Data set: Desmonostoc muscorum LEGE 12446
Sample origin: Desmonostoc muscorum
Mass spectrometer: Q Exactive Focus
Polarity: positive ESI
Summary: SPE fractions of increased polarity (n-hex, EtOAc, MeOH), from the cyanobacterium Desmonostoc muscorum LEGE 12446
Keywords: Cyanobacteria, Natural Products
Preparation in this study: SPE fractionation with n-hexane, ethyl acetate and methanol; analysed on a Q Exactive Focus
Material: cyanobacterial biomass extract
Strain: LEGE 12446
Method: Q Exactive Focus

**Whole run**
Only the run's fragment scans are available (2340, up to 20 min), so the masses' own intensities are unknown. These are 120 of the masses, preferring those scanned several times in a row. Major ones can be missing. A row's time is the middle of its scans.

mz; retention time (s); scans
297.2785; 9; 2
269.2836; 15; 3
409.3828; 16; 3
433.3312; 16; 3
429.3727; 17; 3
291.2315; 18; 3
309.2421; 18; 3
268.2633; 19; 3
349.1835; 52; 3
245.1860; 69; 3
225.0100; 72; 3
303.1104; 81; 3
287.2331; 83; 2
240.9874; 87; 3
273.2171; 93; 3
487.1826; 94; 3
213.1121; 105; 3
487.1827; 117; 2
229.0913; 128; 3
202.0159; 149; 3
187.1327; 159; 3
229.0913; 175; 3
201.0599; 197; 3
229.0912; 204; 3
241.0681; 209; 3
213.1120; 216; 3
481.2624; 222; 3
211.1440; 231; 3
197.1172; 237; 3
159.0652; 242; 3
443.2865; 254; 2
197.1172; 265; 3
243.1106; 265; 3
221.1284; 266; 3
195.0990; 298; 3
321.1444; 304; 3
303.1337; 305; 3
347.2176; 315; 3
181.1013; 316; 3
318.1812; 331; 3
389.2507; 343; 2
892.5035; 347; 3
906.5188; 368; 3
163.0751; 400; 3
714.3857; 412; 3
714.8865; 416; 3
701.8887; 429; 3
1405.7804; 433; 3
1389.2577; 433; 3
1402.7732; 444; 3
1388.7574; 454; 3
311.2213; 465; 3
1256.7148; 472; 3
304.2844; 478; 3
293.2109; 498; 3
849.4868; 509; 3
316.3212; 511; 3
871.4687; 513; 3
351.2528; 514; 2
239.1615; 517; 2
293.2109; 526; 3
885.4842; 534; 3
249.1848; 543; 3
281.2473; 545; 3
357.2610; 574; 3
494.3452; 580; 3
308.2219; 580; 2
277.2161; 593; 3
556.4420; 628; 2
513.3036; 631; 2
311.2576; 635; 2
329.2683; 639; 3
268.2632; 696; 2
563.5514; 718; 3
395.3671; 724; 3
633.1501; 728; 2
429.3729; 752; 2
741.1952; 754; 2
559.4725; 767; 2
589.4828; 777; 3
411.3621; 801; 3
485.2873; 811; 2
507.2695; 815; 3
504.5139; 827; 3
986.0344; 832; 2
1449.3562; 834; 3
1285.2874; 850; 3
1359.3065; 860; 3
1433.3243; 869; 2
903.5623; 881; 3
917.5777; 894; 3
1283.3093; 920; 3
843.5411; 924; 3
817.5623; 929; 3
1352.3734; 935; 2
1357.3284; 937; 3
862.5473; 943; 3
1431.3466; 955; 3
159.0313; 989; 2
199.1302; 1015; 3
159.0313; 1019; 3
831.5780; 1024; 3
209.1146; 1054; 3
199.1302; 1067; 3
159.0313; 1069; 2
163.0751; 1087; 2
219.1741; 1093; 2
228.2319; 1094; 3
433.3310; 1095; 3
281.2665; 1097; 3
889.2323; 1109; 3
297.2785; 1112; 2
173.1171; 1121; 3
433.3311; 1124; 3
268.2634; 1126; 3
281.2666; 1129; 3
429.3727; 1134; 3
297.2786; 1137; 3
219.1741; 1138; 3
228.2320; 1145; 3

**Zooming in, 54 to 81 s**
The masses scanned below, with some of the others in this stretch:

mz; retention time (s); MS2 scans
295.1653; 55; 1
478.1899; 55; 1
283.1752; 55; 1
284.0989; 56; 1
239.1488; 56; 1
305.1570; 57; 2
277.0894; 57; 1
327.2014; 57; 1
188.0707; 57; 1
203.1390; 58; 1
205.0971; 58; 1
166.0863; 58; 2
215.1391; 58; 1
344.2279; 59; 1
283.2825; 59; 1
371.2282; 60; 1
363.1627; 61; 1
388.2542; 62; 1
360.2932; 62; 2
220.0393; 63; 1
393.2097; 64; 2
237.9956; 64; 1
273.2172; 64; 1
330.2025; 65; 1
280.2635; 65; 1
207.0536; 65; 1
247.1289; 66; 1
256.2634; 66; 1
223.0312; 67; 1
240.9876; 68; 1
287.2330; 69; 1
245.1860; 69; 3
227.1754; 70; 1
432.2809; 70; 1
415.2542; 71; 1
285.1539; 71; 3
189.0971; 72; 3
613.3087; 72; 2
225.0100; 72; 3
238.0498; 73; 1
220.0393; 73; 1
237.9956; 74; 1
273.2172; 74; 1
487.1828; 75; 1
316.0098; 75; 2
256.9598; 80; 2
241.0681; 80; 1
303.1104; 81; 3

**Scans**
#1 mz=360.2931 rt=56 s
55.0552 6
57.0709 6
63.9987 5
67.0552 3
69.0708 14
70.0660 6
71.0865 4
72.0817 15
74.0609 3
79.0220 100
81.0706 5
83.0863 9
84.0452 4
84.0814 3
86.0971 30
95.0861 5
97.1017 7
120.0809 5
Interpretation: Fragments with one fitting formula: 97.1017 C7H13+, 86.0971 C5H12N+, 83.0863 C6H11+, 72.0817 C4H10N+, 70.0660 C4H8N+, 69.0708 C5H9+.

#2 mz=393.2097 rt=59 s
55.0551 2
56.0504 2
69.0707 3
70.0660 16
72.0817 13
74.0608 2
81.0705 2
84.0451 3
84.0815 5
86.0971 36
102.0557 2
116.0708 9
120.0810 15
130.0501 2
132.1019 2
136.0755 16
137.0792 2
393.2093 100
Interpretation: Fragments with one fitting formula: 120.0810 C8H10N+, 116.0708 C5H10NO2+, 102.0557 C4H8NO2+, 86.0971 C5H12N+, 84.0815 C5H10N+, 84.0451 C4H6NO+, 81.0705 C6H9+, 72.0817 C4H10N+, 70.0660 C4H8N+, 69.0707 C5H9+.

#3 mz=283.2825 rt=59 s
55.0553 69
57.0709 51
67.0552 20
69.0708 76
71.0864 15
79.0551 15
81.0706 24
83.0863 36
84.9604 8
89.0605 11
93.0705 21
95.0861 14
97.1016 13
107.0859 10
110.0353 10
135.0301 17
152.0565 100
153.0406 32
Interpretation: Fragments with one fitting formula: 83.0863 C6H11+, 81.0706 C6H9+, 79.0551 C6H7+, 71.0864 C5H11+, 69.0708 C5H9+.

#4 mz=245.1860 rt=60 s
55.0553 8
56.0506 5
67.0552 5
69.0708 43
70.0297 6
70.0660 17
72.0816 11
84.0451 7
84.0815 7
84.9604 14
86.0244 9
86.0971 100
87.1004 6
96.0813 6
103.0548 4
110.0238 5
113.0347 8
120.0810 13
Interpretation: Tentative composition C12H25N2O3+. Class: Carboxylic acids and derivatives.
Assigned peaks:
  55.0553: C4H7+
  56.0506: C3H6N+
  67.0552: C5H7+
  69.0708: C5H9+
  70.0297: C3H4NO+
  70.0660: C4H8N+
  72.0816: C4H10N+
  84.0451: C4H6NO+
  84.0815: C5H10N+
  86.0244: C3H4NO2+
  86.0971: C5H12N+
  96.0813: C6H10N+
  103.0548: C8H7+
  110.0238: C5H4NO2+
  113.0347: C4H5N2O2+
  120.0810: C8H10N+
Candidates for C12H24N2O3 [M+H]+, with the chance of each:
  H-Leu-Ile-OH, CCC(C)C(NC(=O)C(N)CC(C)C)C(=O)O 0.06
  Isoleucylisoleucine, CCC(C)C(N)C(=O)NC(C(=O)O)C(C)CC 0.04
  H-Ile-Leu-OH, CCC(C)C(N)C(=O)NC(CC(C)C)C(=O)O 0.03
  other 0.87

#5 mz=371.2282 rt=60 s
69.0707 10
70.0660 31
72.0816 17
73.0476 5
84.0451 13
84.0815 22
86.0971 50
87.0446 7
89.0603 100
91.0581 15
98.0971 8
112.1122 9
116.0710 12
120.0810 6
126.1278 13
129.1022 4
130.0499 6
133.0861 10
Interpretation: Tentative composition C17H31N4O5+. The call may need more than this one scan.
Assigned peaks:
  69.0707: C5H9+
  70.0660: C4H8N+
  72.0816: C4H10N+
  84.0451: C4H6NO+
  84.0815: C5H10N+
  86.0971: C5H12N+
  87.0446: C4H7O2+
  98.0971: C6H12N+
  112.1122: C7H14N+
  116.0710: C5H10NO2+
  120.0810: C8H10N+
  126.1278: C8H16N+
  129.1022: C6H13N2O+
  130.0499: C5H8NO3+

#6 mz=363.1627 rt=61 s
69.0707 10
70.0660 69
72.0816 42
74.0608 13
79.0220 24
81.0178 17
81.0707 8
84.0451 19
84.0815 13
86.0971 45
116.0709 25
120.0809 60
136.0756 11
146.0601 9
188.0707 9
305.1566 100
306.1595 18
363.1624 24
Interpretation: Fragments with one fitting formula: 116.0709 C5H10NO2+, 86.0971 C5H12N+, 84.0815 C5H10N+, 84.0451 C4H6NO+, 81.0707 C6H9+, 74.0608 C3H8NO+, 72.0816 C4H10N+, 70.0660 C4H8N+, 69.0707 C5H9+.

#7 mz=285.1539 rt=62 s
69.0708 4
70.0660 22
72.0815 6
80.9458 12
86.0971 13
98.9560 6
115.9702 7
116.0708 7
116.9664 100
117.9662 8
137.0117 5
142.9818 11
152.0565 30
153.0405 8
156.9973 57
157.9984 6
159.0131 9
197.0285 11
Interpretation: Fragments with one fitting formula: 116.0708 C5H10NO2+, 86.0971 C5H12N+, 72.0815 C4H10N+, 70.0660 C4H8N+.

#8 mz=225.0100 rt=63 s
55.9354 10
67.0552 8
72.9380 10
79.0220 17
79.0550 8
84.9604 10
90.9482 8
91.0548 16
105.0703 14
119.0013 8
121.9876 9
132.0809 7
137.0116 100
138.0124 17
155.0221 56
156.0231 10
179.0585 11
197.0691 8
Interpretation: Tentative composition C7H10KN2O2S+.
Assigned peaks:
  67.0552: C5H7+
  79.0220: C2H7OS+
  79.0550: C6H7+
  91.0548: C7H7+
  119.0013: C4H4KN2+
  137.0116: C4H6KN2O+
  155.0221: C4H8KN2O2+

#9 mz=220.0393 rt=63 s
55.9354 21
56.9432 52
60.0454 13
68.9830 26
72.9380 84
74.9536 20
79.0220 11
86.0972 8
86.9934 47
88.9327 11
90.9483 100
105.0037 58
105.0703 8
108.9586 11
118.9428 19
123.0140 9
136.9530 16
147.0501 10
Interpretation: Likely inorganic or metal-containing ion.

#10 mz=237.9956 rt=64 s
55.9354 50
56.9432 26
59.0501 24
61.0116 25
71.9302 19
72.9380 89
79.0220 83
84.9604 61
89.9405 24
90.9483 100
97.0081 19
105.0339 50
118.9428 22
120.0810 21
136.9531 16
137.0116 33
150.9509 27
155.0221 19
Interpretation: Likely inorganic or metal-containing ion.

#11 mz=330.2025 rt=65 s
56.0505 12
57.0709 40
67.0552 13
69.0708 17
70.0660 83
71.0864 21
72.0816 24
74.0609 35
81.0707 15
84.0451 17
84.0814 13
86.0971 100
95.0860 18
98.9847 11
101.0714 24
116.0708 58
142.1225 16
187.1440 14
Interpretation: Tentative composition C15H28N3O5+. The call may need more than this one scan.
Assigned peaks:
  56.0505: C3H6N+
  57.0709: C4H9+
  67.0552: C5H7+
  69.0708: C5H9+
  70.0660: C4H8N+
  71.0864: C5H11+
  72.0816: C4H10N+
  74.0609: C3H8NO+
  81.0707: C6H9+
  84.0451: C4H6NO+
  84.0814: C5H10N+
  86.0971: C5H12N+
  95.0860: C7H11+
  101.0714: C4H9N2O+
  116.0708: C5H10NO2+
  142.1225: C8H16NO+

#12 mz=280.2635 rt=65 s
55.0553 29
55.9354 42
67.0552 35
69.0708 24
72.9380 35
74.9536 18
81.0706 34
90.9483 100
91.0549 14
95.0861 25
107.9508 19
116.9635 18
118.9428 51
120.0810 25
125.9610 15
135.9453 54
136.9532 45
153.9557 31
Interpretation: Fragments with one fitting formula: 95.0861 C7H11+, 81.0706 C6H9+, 69.0708 C5H9+.

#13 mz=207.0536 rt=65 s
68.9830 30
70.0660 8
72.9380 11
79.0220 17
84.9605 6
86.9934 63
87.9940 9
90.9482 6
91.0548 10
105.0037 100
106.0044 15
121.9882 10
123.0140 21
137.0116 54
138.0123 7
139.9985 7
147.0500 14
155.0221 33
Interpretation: Fragments with one fitting formula: 91.0548 C7H7+, 70.0660 C4H8N+.

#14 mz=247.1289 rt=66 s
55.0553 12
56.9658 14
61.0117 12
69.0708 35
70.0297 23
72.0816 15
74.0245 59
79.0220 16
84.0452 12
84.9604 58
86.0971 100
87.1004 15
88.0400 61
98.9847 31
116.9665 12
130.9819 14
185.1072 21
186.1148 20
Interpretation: Tentative composition C10H19N2O5+. The call may need more than this one scan.
Assigned peaks:
  55.0553: C4H7+
  69.0708: C5H9+
  70.0297: C3H4NO+
  72.0816: C4H10N+
  74.0245: C2H4NO2+
  84.0452: C4H6NO+
  86.0971: C5H12N+
  88.0400: C3H6NO2+

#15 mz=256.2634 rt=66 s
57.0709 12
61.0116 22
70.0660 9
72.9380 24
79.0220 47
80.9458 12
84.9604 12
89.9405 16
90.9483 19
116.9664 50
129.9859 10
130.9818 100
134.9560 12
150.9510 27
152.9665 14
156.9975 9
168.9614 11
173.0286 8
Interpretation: Fragments with one fitting formula: 70.0660 C4H8N+.

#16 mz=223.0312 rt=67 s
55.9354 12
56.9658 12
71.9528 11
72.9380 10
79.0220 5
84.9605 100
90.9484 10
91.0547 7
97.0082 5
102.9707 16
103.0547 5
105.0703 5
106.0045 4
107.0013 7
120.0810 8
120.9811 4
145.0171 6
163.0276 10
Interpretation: Likely inorganic or metal-containing ion.

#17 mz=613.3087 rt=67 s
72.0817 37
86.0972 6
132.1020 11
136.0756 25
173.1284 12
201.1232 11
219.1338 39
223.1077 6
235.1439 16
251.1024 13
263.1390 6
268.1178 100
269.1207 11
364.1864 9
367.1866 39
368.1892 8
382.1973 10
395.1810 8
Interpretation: Fragments with one fitting formula: 86.0972 C5H12N+, 72.0817 C4H10N+.

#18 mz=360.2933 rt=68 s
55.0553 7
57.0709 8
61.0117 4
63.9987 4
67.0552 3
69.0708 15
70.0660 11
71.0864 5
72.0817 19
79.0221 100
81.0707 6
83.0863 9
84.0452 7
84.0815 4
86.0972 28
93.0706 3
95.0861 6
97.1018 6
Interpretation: Fragments with one fitting formula: 97.1018 C7H13+, 95.0861 C7H11+, 86.0972 C5H12N+, 84.0452 C4H6NO+, 83.0863 C6H11+, 81.0707 C6H9+, 72.0817 C4H10N+, 71.0864 C5H11+, 70.0660 C4H8N+, 69.0708 C5H9+.

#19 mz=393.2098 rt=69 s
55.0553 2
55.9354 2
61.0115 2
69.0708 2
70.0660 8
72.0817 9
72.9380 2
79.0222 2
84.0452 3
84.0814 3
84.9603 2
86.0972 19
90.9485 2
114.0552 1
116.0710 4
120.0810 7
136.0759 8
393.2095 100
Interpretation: Fragments with one fitting formula: 120.0810 C8H10N+, 116.0710 C5H10NO2+, 114.0552 C5H8NO2+, 86.0972 C5H12N+, 84.0814 C5H10N+, 84.0452 C4H6NO+, 70.0660 C4H8N+, 69.0708 C5H9+.

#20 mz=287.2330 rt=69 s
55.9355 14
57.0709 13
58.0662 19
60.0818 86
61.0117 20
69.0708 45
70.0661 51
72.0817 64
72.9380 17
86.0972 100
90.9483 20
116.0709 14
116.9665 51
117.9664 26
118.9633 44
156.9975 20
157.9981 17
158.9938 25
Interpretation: Tentative composition C15H31N2O3+. Class: Carboxylic acids and derivatives. A better scan would help confirm this.
Assigned peaks:
  57.0709: C4H9+
  58.0662: C3H8N+
  60.0818: C3H10N+
  69.0708: C5H9+
  70.0661: C4H8N+
  72.0817: C4H10N+
  86.0972: C5H12N+
  116.0709: C5H10NO2+

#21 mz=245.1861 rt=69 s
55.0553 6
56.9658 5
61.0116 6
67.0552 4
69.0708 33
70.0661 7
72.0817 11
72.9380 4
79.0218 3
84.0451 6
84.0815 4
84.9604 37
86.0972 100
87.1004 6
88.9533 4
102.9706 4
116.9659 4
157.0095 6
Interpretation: Ion C12H25N2O3+, likely [M+H]+ of C12H24N2O3; structure open. Class: Carboxylic acids and derivatives.
Assigned peaks:
  55.0553: C4H7+
  67.0552: C5H7+
  69.0708: C5H9+
  70.0661: C4H8N+
  72.0817: C4H10N+
  84.0451: C4H6NO+
  84.0815: C5H10N+
  86.0972: C5H12N+

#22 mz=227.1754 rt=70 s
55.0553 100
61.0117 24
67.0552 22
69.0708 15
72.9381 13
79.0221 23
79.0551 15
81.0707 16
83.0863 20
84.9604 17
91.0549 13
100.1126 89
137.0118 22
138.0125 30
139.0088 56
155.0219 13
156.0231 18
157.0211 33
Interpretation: Tentative composition C12H23N2O2+.
Assigned peaks:
  55.0553: C4H7+
  67.0552: C5H7+
  69.0708: C5H9+
  79.0551: C6H7+
  81.0707: C6H9+
  83.0863: C6H11+
  91.0549: C7H7+
  100.1126: C6H14N+

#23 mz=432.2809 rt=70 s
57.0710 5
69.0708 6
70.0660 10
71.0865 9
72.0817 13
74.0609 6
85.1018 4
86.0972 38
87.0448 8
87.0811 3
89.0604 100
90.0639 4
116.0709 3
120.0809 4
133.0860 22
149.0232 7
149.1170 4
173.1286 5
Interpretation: Ion formula C18H42NO10+; adduct and structure open. Class: Organooxygen compounds.
Assigned peaks:
  57.0710: C4H9+
  69.0708: C5H9+
  71.0865: C5H11+
  85.1018: C6H13+
  87.0448: C4H7O2+
  89.0604: C4H9O2+
  133.0860: C6H13O3+
  149.0232: C8H5O3+

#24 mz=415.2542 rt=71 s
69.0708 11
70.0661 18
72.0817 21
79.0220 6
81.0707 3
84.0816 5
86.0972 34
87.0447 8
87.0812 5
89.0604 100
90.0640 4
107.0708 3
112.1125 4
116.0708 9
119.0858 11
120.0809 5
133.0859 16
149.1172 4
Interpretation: Tentative composition C19H35N4O6+.
Assigned peaks:
  69.0708: C5H9+
  70.0661: C4H8N+
  72.0817: C4H10N+
  84.0816: C5H10N+
  86.0972: C5H12N+
  87.0447: C4H7O2+
  87.0812: C5H11O+
  89.0604: C4H9O2+
  116.0708: C5H10NO2+
  119.0858: C9H11+
  120.0809: C8H10N+
  133.0859: C6H13O3+
  149.1172: C7H17O3+

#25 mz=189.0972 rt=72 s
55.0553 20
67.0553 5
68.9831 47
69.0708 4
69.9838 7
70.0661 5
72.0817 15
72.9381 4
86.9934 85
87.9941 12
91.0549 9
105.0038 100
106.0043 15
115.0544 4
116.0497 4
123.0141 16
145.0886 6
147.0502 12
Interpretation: Losses from the precursor: C3H6 to 147.0502.

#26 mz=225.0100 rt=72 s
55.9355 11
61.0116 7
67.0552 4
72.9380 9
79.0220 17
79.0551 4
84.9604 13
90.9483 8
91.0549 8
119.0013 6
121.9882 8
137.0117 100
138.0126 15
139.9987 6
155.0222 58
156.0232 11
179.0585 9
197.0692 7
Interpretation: Tentative composition C7H10KN2O2S+.
Assigned peaks:
  61.0116: C2H5S+
  79.0220: C2H7OS+
  79.0551: C6H7+
  91.0549: C7H7+
  119.0013: C4H4KN2+
  137.0117: C4H6KN2O+
  155.0222: C4H8KN2O2+

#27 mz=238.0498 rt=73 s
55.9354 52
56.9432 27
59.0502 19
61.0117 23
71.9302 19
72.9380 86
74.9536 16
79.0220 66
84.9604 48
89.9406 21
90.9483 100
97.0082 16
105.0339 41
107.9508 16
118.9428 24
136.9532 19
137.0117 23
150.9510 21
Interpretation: Likely inorganic or metal-containing ion.

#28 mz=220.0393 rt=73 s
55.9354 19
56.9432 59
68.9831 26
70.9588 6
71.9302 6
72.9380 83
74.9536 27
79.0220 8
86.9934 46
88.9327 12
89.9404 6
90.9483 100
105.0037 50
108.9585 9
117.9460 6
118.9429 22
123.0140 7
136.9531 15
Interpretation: Likely inorganic or metal-containing ion.

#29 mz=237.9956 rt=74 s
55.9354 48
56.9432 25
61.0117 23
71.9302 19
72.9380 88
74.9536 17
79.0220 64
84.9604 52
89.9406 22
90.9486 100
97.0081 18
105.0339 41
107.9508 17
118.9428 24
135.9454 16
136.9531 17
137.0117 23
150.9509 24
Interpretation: Likely inorganic or metal-containing ion.

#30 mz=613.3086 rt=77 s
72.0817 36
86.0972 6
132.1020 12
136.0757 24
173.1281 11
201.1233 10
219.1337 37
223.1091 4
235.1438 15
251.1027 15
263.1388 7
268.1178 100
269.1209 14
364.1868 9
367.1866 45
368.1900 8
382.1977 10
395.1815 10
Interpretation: Fragments with one fitting formula: 86.0972 C5H12N+, 72.0817 C4H10N+.

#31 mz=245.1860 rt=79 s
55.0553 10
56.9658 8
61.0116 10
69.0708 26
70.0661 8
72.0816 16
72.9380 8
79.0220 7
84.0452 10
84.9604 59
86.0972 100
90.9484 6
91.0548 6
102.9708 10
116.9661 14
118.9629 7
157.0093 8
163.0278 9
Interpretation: Ion C12H25N2O3+, likely [M+H]+ of C12H24N2O3; structure open. Class: Carboxylic acids and derivatives.
Assigned peaks:
  55.0553: C4H7+
  69.0708: C5H9+
  70.0661: C4H8N+
  72.0816: C4H10N+
  84.0452: C4H6NO+
  86.0972: C5H12N+
  91.0548: C7H7+

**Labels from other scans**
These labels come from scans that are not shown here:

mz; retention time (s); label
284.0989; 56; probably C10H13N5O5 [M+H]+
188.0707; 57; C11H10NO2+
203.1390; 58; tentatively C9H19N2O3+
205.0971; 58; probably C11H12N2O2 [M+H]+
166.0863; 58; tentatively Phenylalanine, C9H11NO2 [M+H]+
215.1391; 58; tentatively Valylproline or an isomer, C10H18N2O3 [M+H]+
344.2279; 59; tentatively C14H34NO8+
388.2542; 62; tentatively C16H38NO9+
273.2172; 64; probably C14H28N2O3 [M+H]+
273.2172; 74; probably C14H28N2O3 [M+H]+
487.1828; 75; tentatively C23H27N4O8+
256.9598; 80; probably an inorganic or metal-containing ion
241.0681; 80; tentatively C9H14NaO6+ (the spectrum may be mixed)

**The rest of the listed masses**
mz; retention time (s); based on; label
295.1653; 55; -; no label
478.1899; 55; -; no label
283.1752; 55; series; likely an ethoxylated polymer, in a series with steps of C2H4O
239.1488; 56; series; likely an ethoxylated polymer, in a series with steps of C2H4O
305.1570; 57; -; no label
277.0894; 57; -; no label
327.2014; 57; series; likely an ethoxylated polymer, in a series with steps of C2H4O
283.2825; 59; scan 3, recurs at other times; no label (perhaps background, or a peak's tail)
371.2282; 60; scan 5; tentatively C17H31N4O5+
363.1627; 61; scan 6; no label
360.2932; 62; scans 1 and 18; no label
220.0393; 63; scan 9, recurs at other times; probably an inorganic or metal-containing ion (perhaps background, or a peak's tail)
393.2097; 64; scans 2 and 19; no label
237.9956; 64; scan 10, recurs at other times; probably an inorganic or metal-containing ion (perhaps background, or a peak's tail)
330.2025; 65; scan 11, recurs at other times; tentatively C15H28N3O5+ (perhaps background, or a peak's tail)
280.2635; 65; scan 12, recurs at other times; no label (perhaps background, or a peak's tail)
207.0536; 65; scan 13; no label
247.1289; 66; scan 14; tentatively C10H19N2O5+
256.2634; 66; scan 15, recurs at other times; no label (perhaps background, or a peak's tail)
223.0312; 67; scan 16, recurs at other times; probably an inorganic or metal-containing ion (perhaps background, or a peak's tail)
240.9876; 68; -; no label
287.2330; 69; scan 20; tentatively C15H31N2O3+
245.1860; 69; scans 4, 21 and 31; probably C12H24N2O3 [M+H]+
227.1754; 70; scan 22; tentatively C12H23N2O2+
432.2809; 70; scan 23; C18H42NO10+
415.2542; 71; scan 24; tentatively C19H35N4O6+
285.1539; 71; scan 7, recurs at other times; no label (perhaps background, or a peak's tail)
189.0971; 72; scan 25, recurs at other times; no label (perhaps background, or a peak's tail)
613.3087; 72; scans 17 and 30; no label
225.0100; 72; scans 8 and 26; tentatively C7H10KN2O2S+
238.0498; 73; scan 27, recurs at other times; probably an inorganic or metal-containing ion (perhaps background, or a peak's tail)
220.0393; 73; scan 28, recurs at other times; probably an inorganic or metal-containing ion (perhaps background, or a peak's tail)
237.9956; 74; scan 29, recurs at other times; probably an inorganic or metal-containing ion (perhaps background, or a peak's tail)
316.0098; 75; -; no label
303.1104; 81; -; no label